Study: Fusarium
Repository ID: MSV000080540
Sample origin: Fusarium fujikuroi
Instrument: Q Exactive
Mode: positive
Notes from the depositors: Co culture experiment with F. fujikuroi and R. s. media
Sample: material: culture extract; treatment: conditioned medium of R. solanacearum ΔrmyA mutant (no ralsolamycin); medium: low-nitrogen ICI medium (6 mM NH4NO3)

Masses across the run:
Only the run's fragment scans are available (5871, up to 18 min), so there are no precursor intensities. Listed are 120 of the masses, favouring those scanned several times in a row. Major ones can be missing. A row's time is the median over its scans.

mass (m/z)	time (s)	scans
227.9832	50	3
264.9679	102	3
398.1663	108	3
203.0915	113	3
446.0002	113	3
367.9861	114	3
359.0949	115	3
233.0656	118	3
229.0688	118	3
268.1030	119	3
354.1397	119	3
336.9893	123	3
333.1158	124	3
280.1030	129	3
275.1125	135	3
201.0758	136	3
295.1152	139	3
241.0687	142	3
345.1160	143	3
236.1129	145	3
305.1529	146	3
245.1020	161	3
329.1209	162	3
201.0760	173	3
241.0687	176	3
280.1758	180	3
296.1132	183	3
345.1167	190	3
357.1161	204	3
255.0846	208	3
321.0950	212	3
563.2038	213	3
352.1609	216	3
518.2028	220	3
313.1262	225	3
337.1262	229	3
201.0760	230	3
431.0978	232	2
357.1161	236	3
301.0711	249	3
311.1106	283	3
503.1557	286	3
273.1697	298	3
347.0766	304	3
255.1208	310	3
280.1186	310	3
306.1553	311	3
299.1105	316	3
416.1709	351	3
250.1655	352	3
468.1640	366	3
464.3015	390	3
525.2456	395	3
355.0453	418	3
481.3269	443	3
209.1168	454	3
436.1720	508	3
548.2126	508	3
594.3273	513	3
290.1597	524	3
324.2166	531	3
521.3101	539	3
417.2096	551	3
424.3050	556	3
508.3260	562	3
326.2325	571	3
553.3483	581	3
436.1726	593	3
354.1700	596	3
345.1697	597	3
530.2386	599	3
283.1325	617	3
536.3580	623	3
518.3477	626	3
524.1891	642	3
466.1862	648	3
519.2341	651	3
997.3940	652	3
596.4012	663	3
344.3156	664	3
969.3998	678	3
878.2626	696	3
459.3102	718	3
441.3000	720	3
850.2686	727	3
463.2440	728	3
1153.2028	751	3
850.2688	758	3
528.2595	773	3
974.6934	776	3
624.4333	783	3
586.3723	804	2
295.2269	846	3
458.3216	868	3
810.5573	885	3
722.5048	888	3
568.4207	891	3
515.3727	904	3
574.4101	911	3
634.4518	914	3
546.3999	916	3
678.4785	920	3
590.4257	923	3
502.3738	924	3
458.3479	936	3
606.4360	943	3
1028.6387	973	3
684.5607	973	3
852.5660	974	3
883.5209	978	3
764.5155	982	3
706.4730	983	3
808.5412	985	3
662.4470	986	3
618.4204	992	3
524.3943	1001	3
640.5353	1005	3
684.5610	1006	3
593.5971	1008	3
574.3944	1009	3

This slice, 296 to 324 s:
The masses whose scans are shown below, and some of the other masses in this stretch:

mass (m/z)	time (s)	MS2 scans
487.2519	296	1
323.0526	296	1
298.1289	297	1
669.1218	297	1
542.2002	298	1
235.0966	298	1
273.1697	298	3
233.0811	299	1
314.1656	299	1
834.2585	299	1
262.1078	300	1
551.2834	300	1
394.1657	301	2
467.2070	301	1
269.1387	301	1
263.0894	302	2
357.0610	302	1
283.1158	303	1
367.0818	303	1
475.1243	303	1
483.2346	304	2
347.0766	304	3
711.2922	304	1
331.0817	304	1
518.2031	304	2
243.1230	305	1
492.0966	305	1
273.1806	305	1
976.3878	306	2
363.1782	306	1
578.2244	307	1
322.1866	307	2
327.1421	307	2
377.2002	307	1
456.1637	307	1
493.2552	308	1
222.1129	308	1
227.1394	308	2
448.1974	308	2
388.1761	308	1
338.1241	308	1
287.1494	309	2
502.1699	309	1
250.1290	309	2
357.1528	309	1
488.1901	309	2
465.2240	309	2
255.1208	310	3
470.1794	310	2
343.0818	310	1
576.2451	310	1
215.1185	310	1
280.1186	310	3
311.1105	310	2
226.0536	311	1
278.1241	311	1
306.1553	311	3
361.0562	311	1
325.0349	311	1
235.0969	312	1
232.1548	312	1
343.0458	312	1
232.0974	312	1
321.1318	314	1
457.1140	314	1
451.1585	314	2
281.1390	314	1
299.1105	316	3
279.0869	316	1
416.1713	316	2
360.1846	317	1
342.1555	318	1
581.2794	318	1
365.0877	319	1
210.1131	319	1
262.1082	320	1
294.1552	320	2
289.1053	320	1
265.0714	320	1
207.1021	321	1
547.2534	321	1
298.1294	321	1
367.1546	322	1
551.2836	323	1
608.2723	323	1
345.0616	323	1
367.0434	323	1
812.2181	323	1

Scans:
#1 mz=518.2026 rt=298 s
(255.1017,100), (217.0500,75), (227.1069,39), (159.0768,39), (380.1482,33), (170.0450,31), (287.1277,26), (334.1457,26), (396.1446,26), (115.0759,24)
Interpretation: Ranked ion formulas (unconfirmed): C26H32NO10+ 0.83. If C26H32NO10+: fragments: 396.1446 C22H22NO6+, 334.1457 C21H20NO3+, 287.1277 C17H19O4+, 255.1017 C16H15O3+, 227.1069 C15H15O2+, 217.0500 C12H9O4+, 170.0450 C7H8NO4+, 115.0759 C6H11O2+. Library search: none.

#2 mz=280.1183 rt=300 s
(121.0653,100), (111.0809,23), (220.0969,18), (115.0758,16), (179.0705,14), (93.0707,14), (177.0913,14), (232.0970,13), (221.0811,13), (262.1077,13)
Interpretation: Tentative composition C14H18NO5+. This ion alone may not settle the call. Estimated probability 0.67.
Peak assignments:
- 262.1077 = C14H16NO4+
- 232.0970 = C13H14NO3+
- 221.0811 = C12H13O4+
- 220.0969 = C12H14NO3+
- 179.0705 = C10H11O3+
- 177.0913 = C11H13O2+
- 121.0653 = C8H9O+
- 115.0758 = C6H11O2+
- 111.0809 = C7H11O+
- 93.0707 = C7H9+

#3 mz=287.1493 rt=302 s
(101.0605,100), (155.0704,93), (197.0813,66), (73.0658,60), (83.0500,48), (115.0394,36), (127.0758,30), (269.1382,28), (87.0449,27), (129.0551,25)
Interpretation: The ion is best explained as C14H23O6+.
Peak assignments:
- 269.1382 = C14H21O5+
- 197.0813 = C10H13O4+
- 155.0704 = C8H11O3+
- 129.0551 = C6H9O3+
- 127.0758 = C7H11O2+
- 115.0394 = C5H7O3+
- 101.0605 = C5H9O2+
- 87.0449 = C4H7O2+
- 83.0500 = C5H7O+
- 73.0658 = C4H9O+

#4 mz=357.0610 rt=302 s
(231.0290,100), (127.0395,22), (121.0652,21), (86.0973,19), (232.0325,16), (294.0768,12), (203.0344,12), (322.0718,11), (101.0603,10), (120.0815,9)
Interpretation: By mass alone: 127.0395 C6H7O3+, 121.0652 C8H9O+, 120.0815 C8H10N+, 101.0603 C5H9O2+, 86.0973 C5H12N+. Ranked ion formulas (unconfirmed): C10H19N2O8P2+ 0.50. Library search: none.

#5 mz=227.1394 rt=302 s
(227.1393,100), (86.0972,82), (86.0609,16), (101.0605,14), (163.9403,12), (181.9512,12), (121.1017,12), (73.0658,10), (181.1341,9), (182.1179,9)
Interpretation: Ion C11H19N2O3+, likely [M+H]+ of C11H18N2O3; structure open. Estimated probability 0.93.
Peak assignments:
- 227.1393 = precursor
- 182.1179 = C10H16NO2+
- 181.1341 = C10H17N2O+
- 121.1017 = C9H13+
- 101.0605 = C5H9O2+
- 86.0972 = C5H12N+
- 86.0609 = C4H8NO+
- 73.0658 = C4H9O+

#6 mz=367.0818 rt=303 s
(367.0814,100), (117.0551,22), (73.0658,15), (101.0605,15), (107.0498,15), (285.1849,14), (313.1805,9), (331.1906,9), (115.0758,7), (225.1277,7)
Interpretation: By mass alone: 117.0551 C5H9O3+, 115.0758 C6H11O2+, 107.0498 C7H7O+, 101.0605 C5H9O2+, 73.0658 C4H9O+. Ranked ion formulas (unconfirmed): C20H15O7+ 0.40. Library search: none.

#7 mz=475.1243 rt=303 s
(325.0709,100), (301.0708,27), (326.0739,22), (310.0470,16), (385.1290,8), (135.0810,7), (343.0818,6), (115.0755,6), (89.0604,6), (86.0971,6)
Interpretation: Tentative composition C23H23O11+. Estimated probability 0.75.
Peak assignments:
- 385.1290 = C21H21O7+
- 343.0818 = C18H15O7+
- 325.0709 = C18H13O6+
- 310.0470 = C17H10O6+•
- 301.0708 = C16H13O6+
- 135.0810 = C9H11O+
- 115.0755 = C6H11O2+
- 89.0604 = C4H9O2+

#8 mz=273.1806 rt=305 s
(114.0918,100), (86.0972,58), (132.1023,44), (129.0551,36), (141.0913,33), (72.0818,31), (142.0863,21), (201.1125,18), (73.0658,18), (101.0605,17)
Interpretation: Ion C13H25N2O4+, likely [M+H]+ of C13H24N2O4; structure open. Estimated probability 0.91.
Peak assignments:
- 201.1125 = C10H17O4+
- 142.0863 = C7H12NO2+
- 141.0913 = C8H13O2+
- 132.1023 = C6H14NO2+
- 129.0551 = C6H9O3+
- 114.0918 = C6H12NO+
- 101.0605 = C5H9O2+
- 86.0972 = C5H12N+
- 73.0658 = C4H9O+
- 72.0818 = C4H10N+

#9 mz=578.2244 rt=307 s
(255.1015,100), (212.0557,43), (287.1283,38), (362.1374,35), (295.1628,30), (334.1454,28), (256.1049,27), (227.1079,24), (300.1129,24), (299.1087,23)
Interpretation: No confident formula. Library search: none.

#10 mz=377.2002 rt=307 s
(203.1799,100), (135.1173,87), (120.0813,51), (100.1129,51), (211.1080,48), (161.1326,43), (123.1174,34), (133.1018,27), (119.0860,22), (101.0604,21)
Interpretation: By mass alone: 161.1326 C12H17+, 135.1173 C10H15+, 133.1018 C10H13+, 123.1174 C9H15+, 120.0813 C8H10N+, 119.0860 C9H11+, 101.0604 C5H9O2+, 100.1129 C6H14N+. No confident formula. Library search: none.

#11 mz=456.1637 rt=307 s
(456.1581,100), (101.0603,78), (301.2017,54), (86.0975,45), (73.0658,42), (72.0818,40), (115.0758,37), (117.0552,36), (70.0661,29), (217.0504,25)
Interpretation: Ranked ion formulas (unconfirmed): C17H31NO11P+ 0.52. The first would be C17H30NO11P as [M+H]+. If C17H31NO11P+: fragments: 301.2017 C16H29O5+, 217.0504 C12H9O4+, 117.0552 C5H9O3+, 115.0758 C6H11O2+, 101.0603 C5H9O2+, 86.0975 C5H12N+, 73.0658 C4H9O+, 72.0818 C4H10N+, 70.0661 C4H8N+. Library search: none.

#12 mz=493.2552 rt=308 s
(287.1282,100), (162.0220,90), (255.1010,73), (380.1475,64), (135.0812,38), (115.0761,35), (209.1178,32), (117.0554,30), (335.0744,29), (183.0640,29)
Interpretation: By mass alone: 135.0812 C9H11O+, 117.0554 C5H9O3+, 115.0761 C6H11O2+. No confident formula. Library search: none.

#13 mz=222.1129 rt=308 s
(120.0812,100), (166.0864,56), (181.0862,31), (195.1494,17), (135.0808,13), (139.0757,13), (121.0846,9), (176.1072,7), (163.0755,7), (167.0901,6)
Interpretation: Composition C12H16NO3+; not identified further. Estimated probability 0.92.
Peak assignments:
- 181.0862 = C10H13O3+
- 176.1072 = C11H14NO+
- 166.0864 = C9H12NO2+
- 163.0755 = C10H11O2+
- 139.0757 = C8H11O2+
- 135.0808 = C9H11O+
- 120.0812 = C8H10N+

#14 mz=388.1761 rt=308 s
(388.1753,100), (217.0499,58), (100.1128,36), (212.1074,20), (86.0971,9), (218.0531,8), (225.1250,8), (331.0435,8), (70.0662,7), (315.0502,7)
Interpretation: By mass alone: 100.1128 C6H14N+, 86.0971 C5H12N+. No confident formula. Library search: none.

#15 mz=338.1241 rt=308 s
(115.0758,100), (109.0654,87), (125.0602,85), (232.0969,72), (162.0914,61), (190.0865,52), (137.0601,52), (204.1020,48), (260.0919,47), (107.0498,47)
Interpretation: Ranked ion formulas (unconfirmed): C16H20NO7+ 0.66. If C16H20NO7+: fragments: 260.0919 C14H14NO4+, 232.0969 C13H14NO3+, 204.1020 C12H14NO2+, 190.0865 C11H12NO2+, 162.0914 C10H12NO+, 137.0601 C8H9O2+, 125.0602 C7H9O2+, 115.0758 C6H11O2+, 109.0654 C7H9O+, 107.0498 C7H7O+. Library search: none.

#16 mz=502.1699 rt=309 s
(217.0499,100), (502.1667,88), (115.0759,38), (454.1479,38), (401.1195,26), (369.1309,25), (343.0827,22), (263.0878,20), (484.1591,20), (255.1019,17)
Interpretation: By mass alone: 115.0759 C6H11O2+. No confident formula. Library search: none.

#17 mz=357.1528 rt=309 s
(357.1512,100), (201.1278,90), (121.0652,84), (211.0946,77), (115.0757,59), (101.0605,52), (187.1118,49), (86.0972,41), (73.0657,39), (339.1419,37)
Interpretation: Neutral losses: C6H10O4 to 211.0946. By mass alone: 121.0652 C8H9O+, 115.0757 C6H11O2+, 101.0605 C5H9O2+, 86.0972 C5H12N+, 73.0657 C4H9O+. No confident formula. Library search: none.

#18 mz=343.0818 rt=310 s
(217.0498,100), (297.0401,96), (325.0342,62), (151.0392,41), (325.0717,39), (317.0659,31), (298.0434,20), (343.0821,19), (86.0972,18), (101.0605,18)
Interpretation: Neutral losses: H2O to 325.0717, C2H6O to 297.0401. By mass alone: 101.0605 C5H9O2+, 86.0972 C5H12N+. No confident formula. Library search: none.

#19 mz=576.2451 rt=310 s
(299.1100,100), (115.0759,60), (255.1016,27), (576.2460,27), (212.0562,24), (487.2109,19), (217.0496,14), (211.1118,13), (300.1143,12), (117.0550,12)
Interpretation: By mass alone: 117.0550 C5H9O3+, 115.0759 C6H11O2+. No confident formula. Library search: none.

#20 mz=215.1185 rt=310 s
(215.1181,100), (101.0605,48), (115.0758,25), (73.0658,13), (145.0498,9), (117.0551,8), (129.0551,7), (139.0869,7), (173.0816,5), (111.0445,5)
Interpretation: By mass alone: 73.0658 C4H9O+. No confident formula. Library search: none.

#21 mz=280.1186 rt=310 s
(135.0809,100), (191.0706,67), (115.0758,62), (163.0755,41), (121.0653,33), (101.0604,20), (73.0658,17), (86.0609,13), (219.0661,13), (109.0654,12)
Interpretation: Level 4: C14H17NO5 | [M+H]+.
Peak assignments:
- 219.0661 = C12H11O4+
- 191.0706 = C11H11O3+
- 163.0755 = C10H11O2+
- 135.0809 = C9H11O+
- 121.0653 = C8H9O+
- 115.0758 = C6H11O2+
- 109.0654 = C7H9O+
- 101.0604 = C5H9O2+
- 86.0609 = C4H8NO+
- 73.0658 = C4H9O+

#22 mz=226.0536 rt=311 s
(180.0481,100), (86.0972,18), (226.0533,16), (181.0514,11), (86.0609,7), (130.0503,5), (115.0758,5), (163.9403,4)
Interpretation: Ion C10H12NO3S+; neutral C10H11NO3S, RDBE 6; structure open.
Peak assignments:
- 226.0533 = precursor
- 180.0481 = C9H10NOS+
- 130.0503 = C5H8NO3+
- 86.0609 = C4H8NO+

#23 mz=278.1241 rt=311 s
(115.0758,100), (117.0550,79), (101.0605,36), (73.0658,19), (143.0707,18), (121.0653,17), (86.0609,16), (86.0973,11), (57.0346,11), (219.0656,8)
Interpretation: By mass alone: 143.0707 C7H11O3+, 117.0550 C5H9O3+, 115.0758 C6H11O2+, 101.0605 C5H9O2+, 86.0973 C5H12N+, 86.0609 C4H8NO+, 73.0658 C4H9O+. Ranked ion formulas (unconfirmed): C11H20NO7+ 0.45. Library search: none.

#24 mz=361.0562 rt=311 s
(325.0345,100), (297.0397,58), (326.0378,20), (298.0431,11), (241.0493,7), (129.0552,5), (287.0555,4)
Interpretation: Tentative composition C17H13O9+. Estimated probability 0.72.
Peak assignments:
- 325.0345 = C17H9O7+
- 297.0397 = C16H9O6+
- 287.0555 = C15H11O6+
- 241.0493 = C14H9O4+

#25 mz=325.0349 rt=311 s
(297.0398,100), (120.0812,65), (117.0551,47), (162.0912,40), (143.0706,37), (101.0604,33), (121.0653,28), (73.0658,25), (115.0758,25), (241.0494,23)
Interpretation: By mass alone: 143.0706 C7H11O3+, 121.0653 C8H9O+, 120.0812 C8H10N+, 117.0551 C5H9O3+, 115.0758 C6H11O2+, 101.0604 C5H9O2+, 73.0658 C4H9O+. Ranked ion formulas (unconfirmed): C9H15N2O7P2+ 0.13. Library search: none.

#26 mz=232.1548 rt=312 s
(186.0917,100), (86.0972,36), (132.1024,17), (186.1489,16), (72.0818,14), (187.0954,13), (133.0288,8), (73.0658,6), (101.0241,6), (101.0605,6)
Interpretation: Composition C11H22NO4+; not identified further. Much of the strong signal is not assigned to this ion.

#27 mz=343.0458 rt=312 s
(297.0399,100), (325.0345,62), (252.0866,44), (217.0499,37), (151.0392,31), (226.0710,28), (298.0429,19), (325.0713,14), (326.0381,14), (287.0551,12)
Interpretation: Likely metal adduct ion. Estimated probability 0.54.

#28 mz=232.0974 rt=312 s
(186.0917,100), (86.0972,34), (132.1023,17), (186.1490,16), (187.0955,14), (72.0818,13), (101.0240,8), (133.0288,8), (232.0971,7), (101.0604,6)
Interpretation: Tentative composition C13H14NO3+. Estimated probability 0.83.
Peak assignments:
- 232.0971 = precursor
- 186.0917 = C12H12NO+
- 133.0288 = C8H5O2+
- 101.0604 = C5H9O2+
- 101.0240 = C4H5O3+

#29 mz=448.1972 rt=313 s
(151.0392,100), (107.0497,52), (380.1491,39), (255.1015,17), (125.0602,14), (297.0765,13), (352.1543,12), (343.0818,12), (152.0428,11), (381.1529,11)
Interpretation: By mass alone: 125.0602 C7H9O2+, 107.0497 C7H7O+. No confident formula. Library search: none.

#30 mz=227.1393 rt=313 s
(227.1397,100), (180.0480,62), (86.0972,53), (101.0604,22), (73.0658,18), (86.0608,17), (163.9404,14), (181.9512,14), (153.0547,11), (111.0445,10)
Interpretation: Ion C11H19N2O3+, likely [M+H]+ of C11H18N2O3; structure open. Estimated probability 0.79.
Peak assignments:
- 227.1397 = precursor
- 153.0547 = C8H9O3+
- 111.0445 = C6H7O2+
- 101.0604 = C5H9O2+
- 86.0972 = C5H12N+
- 86.0608 = C4H8NO+
- 73.0658 = C4H9O+

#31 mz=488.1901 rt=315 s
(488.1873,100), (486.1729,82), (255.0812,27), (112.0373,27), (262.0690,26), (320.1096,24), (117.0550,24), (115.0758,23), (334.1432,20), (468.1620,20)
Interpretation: By mass alone: 117.0550 C5H9O3+, 115.0758 C6H11O2+. No confident formula. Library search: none.

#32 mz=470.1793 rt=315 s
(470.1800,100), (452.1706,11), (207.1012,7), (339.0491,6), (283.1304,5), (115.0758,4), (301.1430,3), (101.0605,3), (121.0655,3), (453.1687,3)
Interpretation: Neutral losses: H2O to 452.1706. By mass alone: 121.0655 C8H9O+, 115.0758 C6H11O2+, 101.0605 C5H9O2+. No confident formula. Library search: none.

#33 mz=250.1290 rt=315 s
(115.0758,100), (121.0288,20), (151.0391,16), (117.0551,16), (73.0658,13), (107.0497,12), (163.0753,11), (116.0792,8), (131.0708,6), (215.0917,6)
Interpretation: Ion C10H20NO6+, likely [M+NH4]+ of C10H16O6; structure open. Estimated probability 0.78.
Peak assignments:
- 215.0917 = C10H15O5+
- 151.0391 = C8H7O3+
- 131.0708 = C6H11O3+
- 121.0288 = C7H5O2+
- 117.0551 = C5H9O3+
- 115.0758 = C6H11O2+
- 107.0497 = C7H7O+
- 73.0658 = C4H9O+

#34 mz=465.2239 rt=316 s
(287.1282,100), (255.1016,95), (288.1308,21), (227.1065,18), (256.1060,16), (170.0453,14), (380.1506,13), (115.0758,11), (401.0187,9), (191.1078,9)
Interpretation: Tentative composition C23H33N2O8+. Estimated probability 0.61.
Peak assignments:
- 380.1506 = C22H22NO5+
- 287.1282 = C17H19O4+
- 255.1016 = C16H15O3+
- 227.1065 = C15H15O2+
- 191.1078 = C12H15O2+
- 170.0453 = C7H8NO4+
- 115.0758 = C6H11O2+

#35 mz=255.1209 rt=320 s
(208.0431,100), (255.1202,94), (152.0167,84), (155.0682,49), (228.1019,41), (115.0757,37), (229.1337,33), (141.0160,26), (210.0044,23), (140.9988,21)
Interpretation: By mass alone: 115.0757 C6H11O2+. No confident formula. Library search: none.

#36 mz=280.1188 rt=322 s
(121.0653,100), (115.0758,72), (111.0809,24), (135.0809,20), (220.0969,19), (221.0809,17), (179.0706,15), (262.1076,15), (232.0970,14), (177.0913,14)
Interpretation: Ranked ion formulas (unconfirmed): C14H18NO5+ 0.85. The first would be C14H17NO5 as [M+H]+. If C14H18NO5+: assigned ions: 262.1076 C14H16NO4+, 232.0970 C13H14NO3+, 221.0809 C12H13O4+, 220.0969 C12H14NO3+, 179.0706 C10H11O3+, 177.0913 C11H13O2+, 135.0809 C9H11O+, 121.0653 C8H9O+, 115.0758 C6H11O2+, 111.0809 C7H11O+. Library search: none.

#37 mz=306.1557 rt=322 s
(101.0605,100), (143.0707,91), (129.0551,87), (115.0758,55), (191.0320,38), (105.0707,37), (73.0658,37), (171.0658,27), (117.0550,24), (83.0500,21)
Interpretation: Tentative composition C13H24NO7+. Estimated probability 0.59.
Peak assignments:
- 171.0658 = C8H11O4+
- 143.0707 = C7H11O3+
- 129.0551 = C6H9O3+
- 117.0550 = C5H9O3+
- 115.0758 = C6H11O2+
- 105.0707 = C8H9+
- 101.0605 = C5H9O2+
- 83.0500 = C5H7O+
- 73.0658 = C4H9O+

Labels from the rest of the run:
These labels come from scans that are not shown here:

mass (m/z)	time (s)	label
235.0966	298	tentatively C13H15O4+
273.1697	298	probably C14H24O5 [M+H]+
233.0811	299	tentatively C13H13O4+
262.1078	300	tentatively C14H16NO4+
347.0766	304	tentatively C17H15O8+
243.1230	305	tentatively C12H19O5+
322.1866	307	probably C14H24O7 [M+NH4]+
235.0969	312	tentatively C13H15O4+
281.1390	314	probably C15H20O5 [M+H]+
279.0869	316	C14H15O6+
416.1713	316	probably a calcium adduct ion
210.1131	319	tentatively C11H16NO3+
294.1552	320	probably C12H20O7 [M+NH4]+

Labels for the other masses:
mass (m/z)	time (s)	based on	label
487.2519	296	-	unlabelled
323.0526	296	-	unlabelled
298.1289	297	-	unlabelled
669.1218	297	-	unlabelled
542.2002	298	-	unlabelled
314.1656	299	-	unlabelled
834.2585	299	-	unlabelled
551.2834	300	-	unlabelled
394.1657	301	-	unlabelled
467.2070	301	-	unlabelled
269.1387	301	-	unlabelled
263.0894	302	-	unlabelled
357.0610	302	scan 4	unlabelled
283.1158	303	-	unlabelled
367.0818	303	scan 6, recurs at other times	unlabelled (perhaps background, or a peak's tail)
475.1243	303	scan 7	tentatively C23H23O11+
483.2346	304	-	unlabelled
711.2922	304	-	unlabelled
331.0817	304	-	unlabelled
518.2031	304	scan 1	unlabelled
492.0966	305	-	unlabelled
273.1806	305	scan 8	probably C13H24N2O4 [M+H]+
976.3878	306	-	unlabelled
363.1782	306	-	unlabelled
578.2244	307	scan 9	unlabelled
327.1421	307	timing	probably [M+Na]+ of the molecule that gives 322.1866 (C14H24O7)
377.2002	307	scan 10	unlabelled
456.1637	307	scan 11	unlabelled
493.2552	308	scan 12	unlabelled
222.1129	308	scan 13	C12H16NO3+
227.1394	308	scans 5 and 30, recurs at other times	probably C11H18N2O3 [M+H]+ (perhaps background, or a peak's tail)
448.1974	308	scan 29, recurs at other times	unlabelled (perhaps background, or a peak's tail)
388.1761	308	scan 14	unlabelled
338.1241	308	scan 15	unlabelled
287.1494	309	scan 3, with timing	probably [M+H-H2O]+ of the molecule that gives 322.1866 (C14H24O7)
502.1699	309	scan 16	unlabelled
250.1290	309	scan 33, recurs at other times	probably C10H16O6 [M+NH4]+ (perhaps background, or a peak's tail)
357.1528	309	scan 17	unlabelled
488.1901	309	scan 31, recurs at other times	unlabelled (perhaps background, or a peak's tail)
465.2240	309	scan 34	tentatively C23H33N2O8+
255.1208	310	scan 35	unlabelled
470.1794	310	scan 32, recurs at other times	unlabelled (perhaps background, or a peak's tail)
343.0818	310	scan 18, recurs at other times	unlabelled (perhaps background, or a peak's tail)
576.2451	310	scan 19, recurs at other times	unlabelled (perhaps background, or a peak's tail)
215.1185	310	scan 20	unlabelled
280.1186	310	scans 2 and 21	probably C14H17NO5 [M+H]+
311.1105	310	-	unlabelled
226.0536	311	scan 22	C10H12NO3S+
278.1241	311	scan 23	unlabelled
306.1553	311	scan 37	tentatively C13H24NO7+
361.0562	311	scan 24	tentatively C17H13O9+
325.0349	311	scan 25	unlabelled
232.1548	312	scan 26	probably C11H22NO4+ (the spectrum may be mixed)
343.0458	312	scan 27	probably a metal adduct ion
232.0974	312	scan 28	tentatively C13H14NO3+
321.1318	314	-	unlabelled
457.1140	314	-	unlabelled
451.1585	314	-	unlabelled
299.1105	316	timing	probably [M+Na]+ of the molecule that gives 294.1552 (C12H20O7)
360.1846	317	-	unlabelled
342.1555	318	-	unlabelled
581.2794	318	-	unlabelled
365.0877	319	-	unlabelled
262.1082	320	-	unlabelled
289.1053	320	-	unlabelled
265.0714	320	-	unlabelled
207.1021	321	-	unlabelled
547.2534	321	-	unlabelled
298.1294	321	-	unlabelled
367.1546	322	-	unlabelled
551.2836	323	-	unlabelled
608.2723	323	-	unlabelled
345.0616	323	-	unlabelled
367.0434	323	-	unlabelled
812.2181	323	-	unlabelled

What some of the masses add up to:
- At 307 s, 3 masses probably come from one molecule, C14H24O7: 322.1866 [M+NH4]+, 327.1421 [M+Na]+ and 287.1494 [M+H-H2O]+.
- At 320 s, 2 masses probably come from one molecule, C12H20O7: 294.1552 [M+NH4]+ and 299.1105 [M+Na]+.